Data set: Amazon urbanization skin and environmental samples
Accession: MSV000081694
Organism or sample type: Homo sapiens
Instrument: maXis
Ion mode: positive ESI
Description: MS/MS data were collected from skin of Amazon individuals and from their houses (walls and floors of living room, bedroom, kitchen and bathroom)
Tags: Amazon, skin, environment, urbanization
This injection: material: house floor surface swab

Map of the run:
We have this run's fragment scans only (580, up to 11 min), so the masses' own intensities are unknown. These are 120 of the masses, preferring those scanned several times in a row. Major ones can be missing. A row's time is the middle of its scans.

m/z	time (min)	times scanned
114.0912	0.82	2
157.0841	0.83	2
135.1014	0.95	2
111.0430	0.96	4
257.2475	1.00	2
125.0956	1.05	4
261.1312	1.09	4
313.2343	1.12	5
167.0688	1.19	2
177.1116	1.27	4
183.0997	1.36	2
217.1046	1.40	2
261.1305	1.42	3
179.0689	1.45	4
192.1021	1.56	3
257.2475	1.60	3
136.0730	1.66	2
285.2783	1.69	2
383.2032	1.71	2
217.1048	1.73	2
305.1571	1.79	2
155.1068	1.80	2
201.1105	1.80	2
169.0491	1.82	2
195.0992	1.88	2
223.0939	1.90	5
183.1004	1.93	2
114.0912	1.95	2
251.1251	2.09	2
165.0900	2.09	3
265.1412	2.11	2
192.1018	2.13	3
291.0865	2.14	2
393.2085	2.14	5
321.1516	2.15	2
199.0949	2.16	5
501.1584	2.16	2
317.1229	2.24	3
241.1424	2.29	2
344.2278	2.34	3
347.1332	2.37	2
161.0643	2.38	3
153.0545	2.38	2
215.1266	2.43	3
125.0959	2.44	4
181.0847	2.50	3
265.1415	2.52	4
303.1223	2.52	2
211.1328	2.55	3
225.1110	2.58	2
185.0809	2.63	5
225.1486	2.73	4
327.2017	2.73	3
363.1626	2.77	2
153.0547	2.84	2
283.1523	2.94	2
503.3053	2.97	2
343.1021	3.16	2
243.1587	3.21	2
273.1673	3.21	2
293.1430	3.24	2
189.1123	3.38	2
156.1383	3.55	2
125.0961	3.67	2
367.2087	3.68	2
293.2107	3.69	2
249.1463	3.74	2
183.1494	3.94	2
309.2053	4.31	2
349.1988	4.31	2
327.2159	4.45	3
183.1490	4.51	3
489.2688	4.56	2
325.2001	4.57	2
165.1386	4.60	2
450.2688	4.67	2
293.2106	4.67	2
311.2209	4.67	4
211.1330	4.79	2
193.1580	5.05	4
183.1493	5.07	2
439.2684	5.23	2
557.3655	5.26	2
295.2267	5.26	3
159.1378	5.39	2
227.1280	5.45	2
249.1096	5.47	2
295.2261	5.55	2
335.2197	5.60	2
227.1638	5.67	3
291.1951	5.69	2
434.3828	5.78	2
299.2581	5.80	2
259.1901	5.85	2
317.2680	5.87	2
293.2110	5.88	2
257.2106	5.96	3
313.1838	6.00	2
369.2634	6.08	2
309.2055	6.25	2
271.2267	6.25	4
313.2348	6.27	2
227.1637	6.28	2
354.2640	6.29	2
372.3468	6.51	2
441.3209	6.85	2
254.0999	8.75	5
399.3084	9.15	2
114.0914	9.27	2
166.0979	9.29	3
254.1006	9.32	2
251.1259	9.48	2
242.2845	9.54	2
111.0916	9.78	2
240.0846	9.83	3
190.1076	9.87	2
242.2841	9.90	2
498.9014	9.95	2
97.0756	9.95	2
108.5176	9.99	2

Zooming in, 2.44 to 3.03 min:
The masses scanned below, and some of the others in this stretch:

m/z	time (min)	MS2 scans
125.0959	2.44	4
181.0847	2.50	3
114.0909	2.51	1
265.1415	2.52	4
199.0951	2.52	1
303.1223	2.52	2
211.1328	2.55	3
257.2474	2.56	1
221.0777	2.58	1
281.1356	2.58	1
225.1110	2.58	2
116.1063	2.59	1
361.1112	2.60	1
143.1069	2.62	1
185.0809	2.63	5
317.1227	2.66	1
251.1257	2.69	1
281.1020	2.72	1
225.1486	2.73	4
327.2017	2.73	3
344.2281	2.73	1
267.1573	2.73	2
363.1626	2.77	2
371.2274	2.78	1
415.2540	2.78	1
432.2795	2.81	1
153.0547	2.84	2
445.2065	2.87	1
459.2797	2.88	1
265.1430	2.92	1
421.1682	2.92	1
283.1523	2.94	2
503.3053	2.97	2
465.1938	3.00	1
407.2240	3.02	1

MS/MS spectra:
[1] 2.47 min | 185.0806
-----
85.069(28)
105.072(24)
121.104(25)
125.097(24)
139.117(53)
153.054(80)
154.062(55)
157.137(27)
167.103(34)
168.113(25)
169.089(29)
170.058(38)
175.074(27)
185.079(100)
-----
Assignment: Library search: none. No formula scored well. Mass differences fit CH4O to 153.054. By mass alone: 125.097 C8H13O+.

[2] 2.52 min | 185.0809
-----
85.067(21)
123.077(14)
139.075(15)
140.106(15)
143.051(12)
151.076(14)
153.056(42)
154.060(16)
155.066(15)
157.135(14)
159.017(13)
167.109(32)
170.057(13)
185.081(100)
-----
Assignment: Composition C9H13O4+; not identified further.

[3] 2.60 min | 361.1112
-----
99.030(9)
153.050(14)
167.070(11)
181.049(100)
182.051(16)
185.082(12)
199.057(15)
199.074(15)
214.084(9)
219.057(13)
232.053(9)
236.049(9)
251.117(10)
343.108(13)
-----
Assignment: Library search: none. No formula scored well. Mass differences fit C6H10O5 to 199.057, C6H12O6 to 181.049.

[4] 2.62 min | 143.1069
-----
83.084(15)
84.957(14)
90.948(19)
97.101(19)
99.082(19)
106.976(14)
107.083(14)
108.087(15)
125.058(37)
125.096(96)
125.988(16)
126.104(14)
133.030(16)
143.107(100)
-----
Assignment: Ion C8H15O2+, likely [M+H]+ of C8H14O2; structure open.

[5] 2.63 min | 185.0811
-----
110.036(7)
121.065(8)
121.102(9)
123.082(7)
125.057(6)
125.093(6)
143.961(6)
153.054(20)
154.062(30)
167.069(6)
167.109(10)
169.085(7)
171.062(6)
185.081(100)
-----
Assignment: Ion C9H13O4+, likely [M+H]+ of C9H12O4; structure open.

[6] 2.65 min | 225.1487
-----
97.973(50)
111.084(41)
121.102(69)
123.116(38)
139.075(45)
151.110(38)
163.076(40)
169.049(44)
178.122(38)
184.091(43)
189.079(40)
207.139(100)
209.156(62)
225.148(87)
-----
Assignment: Composition C13H21O3+; not identified further. Much of the strong signal is not assigned to this ion.

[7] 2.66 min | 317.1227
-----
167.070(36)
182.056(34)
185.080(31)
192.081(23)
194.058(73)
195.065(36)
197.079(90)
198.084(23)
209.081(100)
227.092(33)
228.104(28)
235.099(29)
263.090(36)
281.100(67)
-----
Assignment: Ion C14H21O8+, likely [M+H]+ of C14H20O8; structure open.
Peak formulas, by exact mass:
- 281.100 C14H17O6+
- 263.090 C14H15O5+
- 227.092 C11H15O5+
- 209.081 C11H13O4+
- 197.079 C10H13O4+
- 195.065 C10H11O4+
- 194.058 C10H10O4+•
- 185.080 C9H13O4+
- 167.070 C9H11O3+

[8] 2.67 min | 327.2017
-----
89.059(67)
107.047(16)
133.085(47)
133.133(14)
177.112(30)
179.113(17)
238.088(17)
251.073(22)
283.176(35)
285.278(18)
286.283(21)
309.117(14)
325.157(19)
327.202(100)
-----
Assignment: [M+H]+ of C14H30O8; best candidate, uncertain: heptaethylene glycol, OCCOCCOCCOCCOCCOCCOCCO. Much of the strong signal is not assigned to this ion.

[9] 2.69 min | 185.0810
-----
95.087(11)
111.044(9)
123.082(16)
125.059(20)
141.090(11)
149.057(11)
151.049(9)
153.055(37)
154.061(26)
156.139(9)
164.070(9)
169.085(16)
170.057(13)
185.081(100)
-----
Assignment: Composition C9H13O4+; not identified further.

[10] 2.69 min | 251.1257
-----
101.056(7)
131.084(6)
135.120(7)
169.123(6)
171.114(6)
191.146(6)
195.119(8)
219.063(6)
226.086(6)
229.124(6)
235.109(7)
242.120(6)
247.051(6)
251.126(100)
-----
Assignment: Best ion formula, uncertain: C12H20NaO4+.

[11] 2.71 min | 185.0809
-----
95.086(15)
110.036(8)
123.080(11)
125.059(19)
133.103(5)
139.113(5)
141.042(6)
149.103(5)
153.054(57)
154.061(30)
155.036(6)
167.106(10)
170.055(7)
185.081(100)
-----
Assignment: Ion C9H13O4+, likely [M+H]+ of C9H12O4; structure open.
Peak formulas, by exact mass:
- 185.081 C9H13O4+ precursor
- 153.054 C8H9O3+
- 125.059 C7H9O2+
- 123.080 C8H11O+
- 110.036 C6H6O2+•
- 95.086 C7H11+
Structure candidates for C9H12O4 [M+H]+, most likely first:
- 3,4,5-Trimethoxyphenol, COc1cc(O)cc(OC)c1OC, p=0.24
- 2,4,5-trimethoxyphenol, COc1cc(OC)c(OC)cc1O, p=0.10
- 2,3,5-trimethoxyphenol, COc1cc(O)c(OC)c(OC)c1, p=0.05
- other, p=0.61

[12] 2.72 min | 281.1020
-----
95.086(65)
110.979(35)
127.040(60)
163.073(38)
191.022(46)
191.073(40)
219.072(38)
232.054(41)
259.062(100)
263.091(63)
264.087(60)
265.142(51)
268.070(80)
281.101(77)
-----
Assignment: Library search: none. No formula scored well. Mass differences fit H2O to 263.091. By mass alone: 127.040 C6H7O3+, 95.086 C7H11+.

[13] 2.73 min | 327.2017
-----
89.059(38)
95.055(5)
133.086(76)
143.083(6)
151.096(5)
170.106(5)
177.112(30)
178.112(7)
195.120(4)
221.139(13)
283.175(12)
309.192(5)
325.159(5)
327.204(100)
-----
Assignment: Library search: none. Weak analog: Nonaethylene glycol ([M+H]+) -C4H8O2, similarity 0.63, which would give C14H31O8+. Candidate ion formulas, none certain: C14H31O8+ 0.84. The first would be C14H30O8 as [M+H]+. Assuming C14H31O8+: fragment formulas: 309.192 C14H29O7+, 283.175 C12H27O7+, 221.139 C10H21O5+, 177.112 C8H17O4+, 151.096 C6H15O4+, 133.086 C6H13O3+, 89.059 C4H9O2+.

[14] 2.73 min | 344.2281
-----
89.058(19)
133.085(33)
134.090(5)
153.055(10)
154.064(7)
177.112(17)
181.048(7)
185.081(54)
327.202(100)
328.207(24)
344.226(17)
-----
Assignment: Appears at about the same time as scan 8, and the two masses fit one molecule, C14H30O8, as [M+H]+ there and [M+NH4]+ here. [M+NH4]+ of C14H30O8, probably heptaethylene glycol, OCCOCCOCCOCCOCCOCCOCCO. Class: Organooxygen compounds.
Peak formulas, by exact mass:
- 344.226 C14H34NO8+ precursor
- 327.202 C14H31O8+
- 185.081 C9H13O4+
- 177.112 C8H17O4+ from *CCOCCOCCOCCO
- 153.055 C8H9O3+
- 133.085 C6H13O3+ from *CCOCCOCCO
Structure candidates for C14H30O8 [M+NH4]+, most likely first:
- heptaethylene glycol, OCCOCCOCCOCCOCCOCCOCCO, p=0.86
- other, p=0.14

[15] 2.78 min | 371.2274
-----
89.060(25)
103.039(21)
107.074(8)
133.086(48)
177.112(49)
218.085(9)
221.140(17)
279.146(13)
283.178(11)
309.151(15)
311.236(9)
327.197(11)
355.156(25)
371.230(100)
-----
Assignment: Composition C16H35O9+; not identified further.

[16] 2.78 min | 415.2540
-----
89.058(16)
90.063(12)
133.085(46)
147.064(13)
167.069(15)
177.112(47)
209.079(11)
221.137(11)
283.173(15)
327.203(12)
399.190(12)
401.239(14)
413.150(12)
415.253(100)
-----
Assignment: [M+H]+ of C18H38O10, probably Nonaethylene glycol, OCCOCCOCCOCCOCCOCCOCCOCCOCCO.

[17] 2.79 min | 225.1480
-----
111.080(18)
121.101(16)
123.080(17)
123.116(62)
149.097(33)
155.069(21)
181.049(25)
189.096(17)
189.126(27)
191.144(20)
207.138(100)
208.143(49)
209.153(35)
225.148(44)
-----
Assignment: Composition C13H21O3+; not identified further.

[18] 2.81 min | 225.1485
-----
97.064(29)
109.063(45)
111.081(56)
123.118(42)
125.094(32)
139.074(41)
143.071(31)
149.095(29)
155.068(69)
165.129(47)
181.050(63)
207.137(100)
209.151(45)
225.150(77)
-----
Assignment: Composition C13H21O3+; not identified further. This scan alone may not settle the call.

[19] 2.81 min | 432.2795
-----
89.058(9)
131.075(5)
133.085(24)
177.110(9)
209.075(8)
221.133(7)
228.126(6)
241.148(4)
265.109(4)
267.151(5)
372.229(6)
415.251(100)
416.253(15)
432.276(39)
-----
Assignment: Appears at about the same time as scan 16, and the two masses fit one molecule, C18H38O10, as [M+H]+ there and [M+NH4]+ here. So this ion is probably C18H42NO10+.

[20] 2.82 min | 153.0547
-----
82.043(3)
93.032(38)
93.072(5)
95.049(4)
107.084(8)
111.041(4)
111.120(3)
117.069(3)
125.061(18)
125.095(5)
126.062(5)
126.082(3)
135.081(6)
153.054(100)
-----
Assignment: [M+H]+ of C8H8O3; best candidate, uncertain: Vanillin, COc1cc(C=O)ccc1O.
Peak formulas, by exact mass:
- 153.054 C8H9O3+ precursor
- 125.061 C7H9O2+
- 95.049 C6H7O+
- 93.032 C6H5O+
Structure candidates for C8H8O3 [M+H]+, most likely first:
- Vanillin, COc1cc(C=O)ccc1O, p=0.61
- 3-methylperoxybenzaldehyde, COOc1cccc(C=O)c1, p=0.03
- other, p=0.36

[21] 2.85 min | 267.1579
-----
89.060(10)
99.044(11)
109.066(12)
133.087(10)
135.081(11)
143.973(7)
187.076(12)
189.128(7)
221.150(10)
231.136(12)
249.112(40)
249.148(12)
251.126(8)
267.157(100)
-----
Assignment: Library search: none. No formula scored well. Mass differences fit H2O to 249.148, 2 H2O to 231.136. By mass alone: 135.081 C9H11O+, 89.060 C4H9O2+. Commonly read as 89.060 (polyethylene glycol unit), though other structures fit.

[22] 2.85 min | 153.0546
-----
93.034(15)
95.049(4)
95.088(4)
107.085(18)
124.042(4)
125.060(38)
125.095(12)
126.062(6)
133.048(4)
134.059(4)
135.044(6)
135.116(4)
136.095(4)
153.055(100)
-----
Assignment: Ion C8H9O3+, likely [M+H]+ of C8H8O3; structure open.
Peak formulas, by exact mass:
- 153.055 C8H9O3+ precursor
- 135.044 C8H7O2+
- 125.060 C7H9O2+
- 95.049 C6H7O+
- 93.034 C6H5O+

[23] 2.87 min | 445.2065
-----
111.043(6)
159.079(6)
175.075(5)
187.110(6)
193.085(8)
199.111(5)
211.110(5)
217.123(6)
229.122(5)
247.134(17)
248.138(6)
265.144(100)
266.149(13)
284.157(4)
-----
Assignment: Level 3: C21H32O10 | [M+H]+ | C1(CO)OC(OC2CC3(C)COC(C)(C2)C3(O)C=CC(C)=CC(=O)O)C(O)C(O)C1O or isomer.
Peak formulas, by exact mass:
- 265.144 C15H21O4+
- 247.134 C15H19O3+
- 229.122 C15H17O2+
- 217.123 C14H17O2+
- 199.111 C14H15O+
- 193.085 C11H13O3+
- 175.075 C11H11O2+
- 159.079 C11H11O+

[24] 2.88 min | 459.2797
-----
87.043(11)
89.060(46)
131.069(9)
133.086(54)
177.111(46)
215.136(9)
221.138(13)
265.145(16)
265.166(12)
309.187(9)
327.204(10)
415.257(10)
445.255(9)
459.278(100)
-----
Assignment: [M+H]+ of C20H42O11, probably decaethylene glycol, OCCOCCOCCOCCOCCOCCOCCOCCOCCOCCO.
Peak formulas, by exact mass:
- 459.278 C20H43O11+ precursor
- 265.166 C12H25O6+ from *CCOCCOCCOCCOCCOCCO
- 221.138 C10H21O5+ from *CCOCCOCCOCCOCCO
- 177.111 C8H17O4+ from *CCOCCOCCOCCO
- 133.086 C6H13O3+ from *CCOCCOCCO
- 89.060 C4H9O2+ from *CCOCCO
- 87.043 C4H7O2+
Structure candidates for C20H42O11 [M+H]+, most likely first:
- decaethylene glycol, OCCOCCOCCOCCOCCOCCOCCOCCOCCOCCO, p=0.83
- other, p=0.17

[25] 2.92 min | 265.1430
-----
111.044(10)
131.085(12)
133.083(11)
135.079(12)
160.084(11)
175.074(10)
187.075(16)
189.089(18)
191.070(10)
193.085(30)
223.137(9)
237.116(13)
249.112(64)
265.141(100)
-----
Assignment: Ion C15H21O4+, likely [M+H]+ of C15H20O4; structure open.

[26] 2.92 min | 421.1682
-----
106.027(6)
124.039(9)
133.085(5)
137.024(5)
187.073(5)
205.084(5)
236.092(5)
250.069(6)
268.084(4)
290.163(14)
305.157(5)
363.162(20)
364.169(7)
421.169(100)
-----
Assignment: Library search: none. No formula scored well.

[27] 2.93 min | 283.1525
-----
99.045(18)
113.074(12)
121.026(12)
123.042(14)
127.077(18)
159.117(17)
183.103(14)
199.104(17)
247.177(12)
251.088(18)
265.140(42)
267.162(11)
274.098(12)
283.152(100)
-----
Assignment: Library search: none. No formula scored well. By mass alone: 159.117 C12H15+, 99.045 C5H7O2+.

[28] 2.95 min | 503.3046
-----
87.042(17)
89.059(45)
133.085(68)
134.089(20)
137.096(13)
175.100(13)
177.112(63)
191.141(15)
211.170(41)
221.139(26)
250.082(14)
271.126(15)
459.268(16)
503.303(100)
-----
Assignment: [M+H]+ of C22H46O12, probably undecaethylene glycol, OCCOCCOCCOCCOCCOCCOCCOCCOCCOCCOCCO.

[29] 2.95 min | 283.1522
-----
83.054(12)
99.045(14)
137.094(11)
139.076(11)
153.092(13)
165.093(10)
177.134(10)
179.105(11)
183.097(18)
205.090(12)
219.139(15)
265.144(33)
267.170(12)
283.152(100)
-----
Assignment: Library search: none. No formula scored well. Mass differences fit C6H10O4 to 137.094. By mass alone: 99.045 C5H7O2+.

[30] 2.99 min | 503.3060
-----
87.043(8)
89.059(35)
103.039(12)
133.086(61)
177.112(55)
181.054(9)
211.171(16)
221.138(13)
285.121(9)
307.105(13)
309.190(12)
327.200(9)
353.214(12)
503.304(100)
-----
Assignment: [M+H]+ of C22H46O12, probably undecaethylene glycol, OCCOCCOCCOCCOCCOCCOCCOCCOCCOCCOCCO.
Peak formulas, by exact mass:
- 503.304 C22H47O12+ precursor
- 327.200 C14H31O8+ from *OCCOCCOCCOCCOCCOCCOCCO
- 309.190 C14H29O7+ from *CCOCCOCCOCCOCCOCCOCCO
- 221.138 C10H21O5+ from *CCOCCOCCOCCOCCO
- 211.171 C13H23O2+
- 177.112 C8H17O4+ from *CCOCCOCCOCCO
- 133.086 C6H13O3+ from *CCOCCOCCO
- 103.039 C4H7O3+
- 89.059 C4H9O2+ from *CCOCCO
Structure candidates for C22H46O12 [M+H]+, most likely first:
- undecaethylene glycol, OCCOCCOCCOCCOCCOCCOCCOCCOCCOCCOCCO, p=0.75
- other, p=0.25

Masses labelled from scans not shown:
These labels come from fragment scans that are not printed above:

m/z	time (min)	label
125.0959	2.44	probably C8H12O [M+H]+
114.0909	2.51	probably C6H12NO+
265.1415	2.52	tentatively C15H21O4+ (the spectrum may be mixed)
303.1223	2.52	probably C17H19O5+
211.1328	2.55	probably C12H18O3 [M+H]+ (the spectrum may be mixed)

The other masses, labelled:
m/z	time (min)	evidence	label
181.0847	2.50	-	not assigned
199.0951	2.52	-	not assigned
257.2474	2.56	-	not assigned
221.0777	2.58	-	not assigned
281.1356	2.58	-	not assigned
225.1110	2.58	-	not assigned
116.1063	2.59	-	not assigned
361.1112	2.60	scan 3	not assigned
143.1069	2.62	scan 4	probably C8H14O2 [M+H]+
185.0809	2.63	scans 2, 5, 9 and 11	probably C9H12O4 [M+H]+
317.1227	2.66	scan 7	probably C14H20O8 [M+H]+
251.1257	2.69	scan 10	tentatively C12H20NaO4+
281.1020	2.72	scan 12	not assigned
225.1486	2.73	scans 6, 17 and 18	probably C13H21O3+ (the spectrum may be mixed)
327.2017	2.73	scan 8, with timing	probably [M+H]+ of the molecule that gives 344.2281 (likely heptaethylene glycol), usually a lab contaminant
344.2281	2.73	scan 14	likely heptaethylene glycol, C14H30O8 [M+NH4]+, usually a lab contaminant
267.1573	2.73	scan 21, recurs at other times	not assigned (perhaps background, or a peak's tail)
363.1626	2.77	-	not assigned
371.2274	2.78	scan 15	probably C16H35O9+, in a PEG-type series, so probably a contaminant
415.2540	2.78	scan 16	likely Nonaethylene glycol, C18H38O10 [M+H]+, usually a lab contaminant
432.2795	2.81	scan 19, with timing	probably [M+NH4]+ of the molecule that gives 415.2540 (likely Nonaethylene glycol), usually a lab contaminant
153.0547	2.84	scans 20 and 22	tentatively Vanillin, C8H8O3 [M+H]+
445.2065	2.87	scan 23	tentatively CC(C=CC1(O)C2(C)COC1(C)CC(OC1OC(CO)C(O)C(O)C1O)C2)=CC(=O)O or an isomer, C21H32O10 [M+H]+
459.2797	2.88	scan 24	likely decaethylene glycol, C20H42O11 [M+H]+, usually a lab contaminant
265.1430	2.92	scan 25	probably C15H20O4 [M+H]+
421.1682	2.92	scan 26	not assigned
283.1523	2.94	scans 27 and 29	not assigned
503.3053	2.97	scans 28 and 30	likely undecaethylene glycol, C22H46O12 [M+H]+, usually a lab contaminant
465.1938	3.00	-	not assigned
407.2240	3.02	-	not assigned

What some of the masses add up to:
- At 2.73 min, 2 masses probably come from one molecule, likely heptaethylene glycol (C14H30O8), usually a lab contaminant: 344.2281 [M+NH4]+ and 327.2017 [M+H]+.
- At 2.78 min, 2 masses probably come from one molecule, likely Nonaethylene glycol (C18H38O10), usually a lab contaminant: 415.2540 [M+H]+ and 432.2795 [M+NH4]+.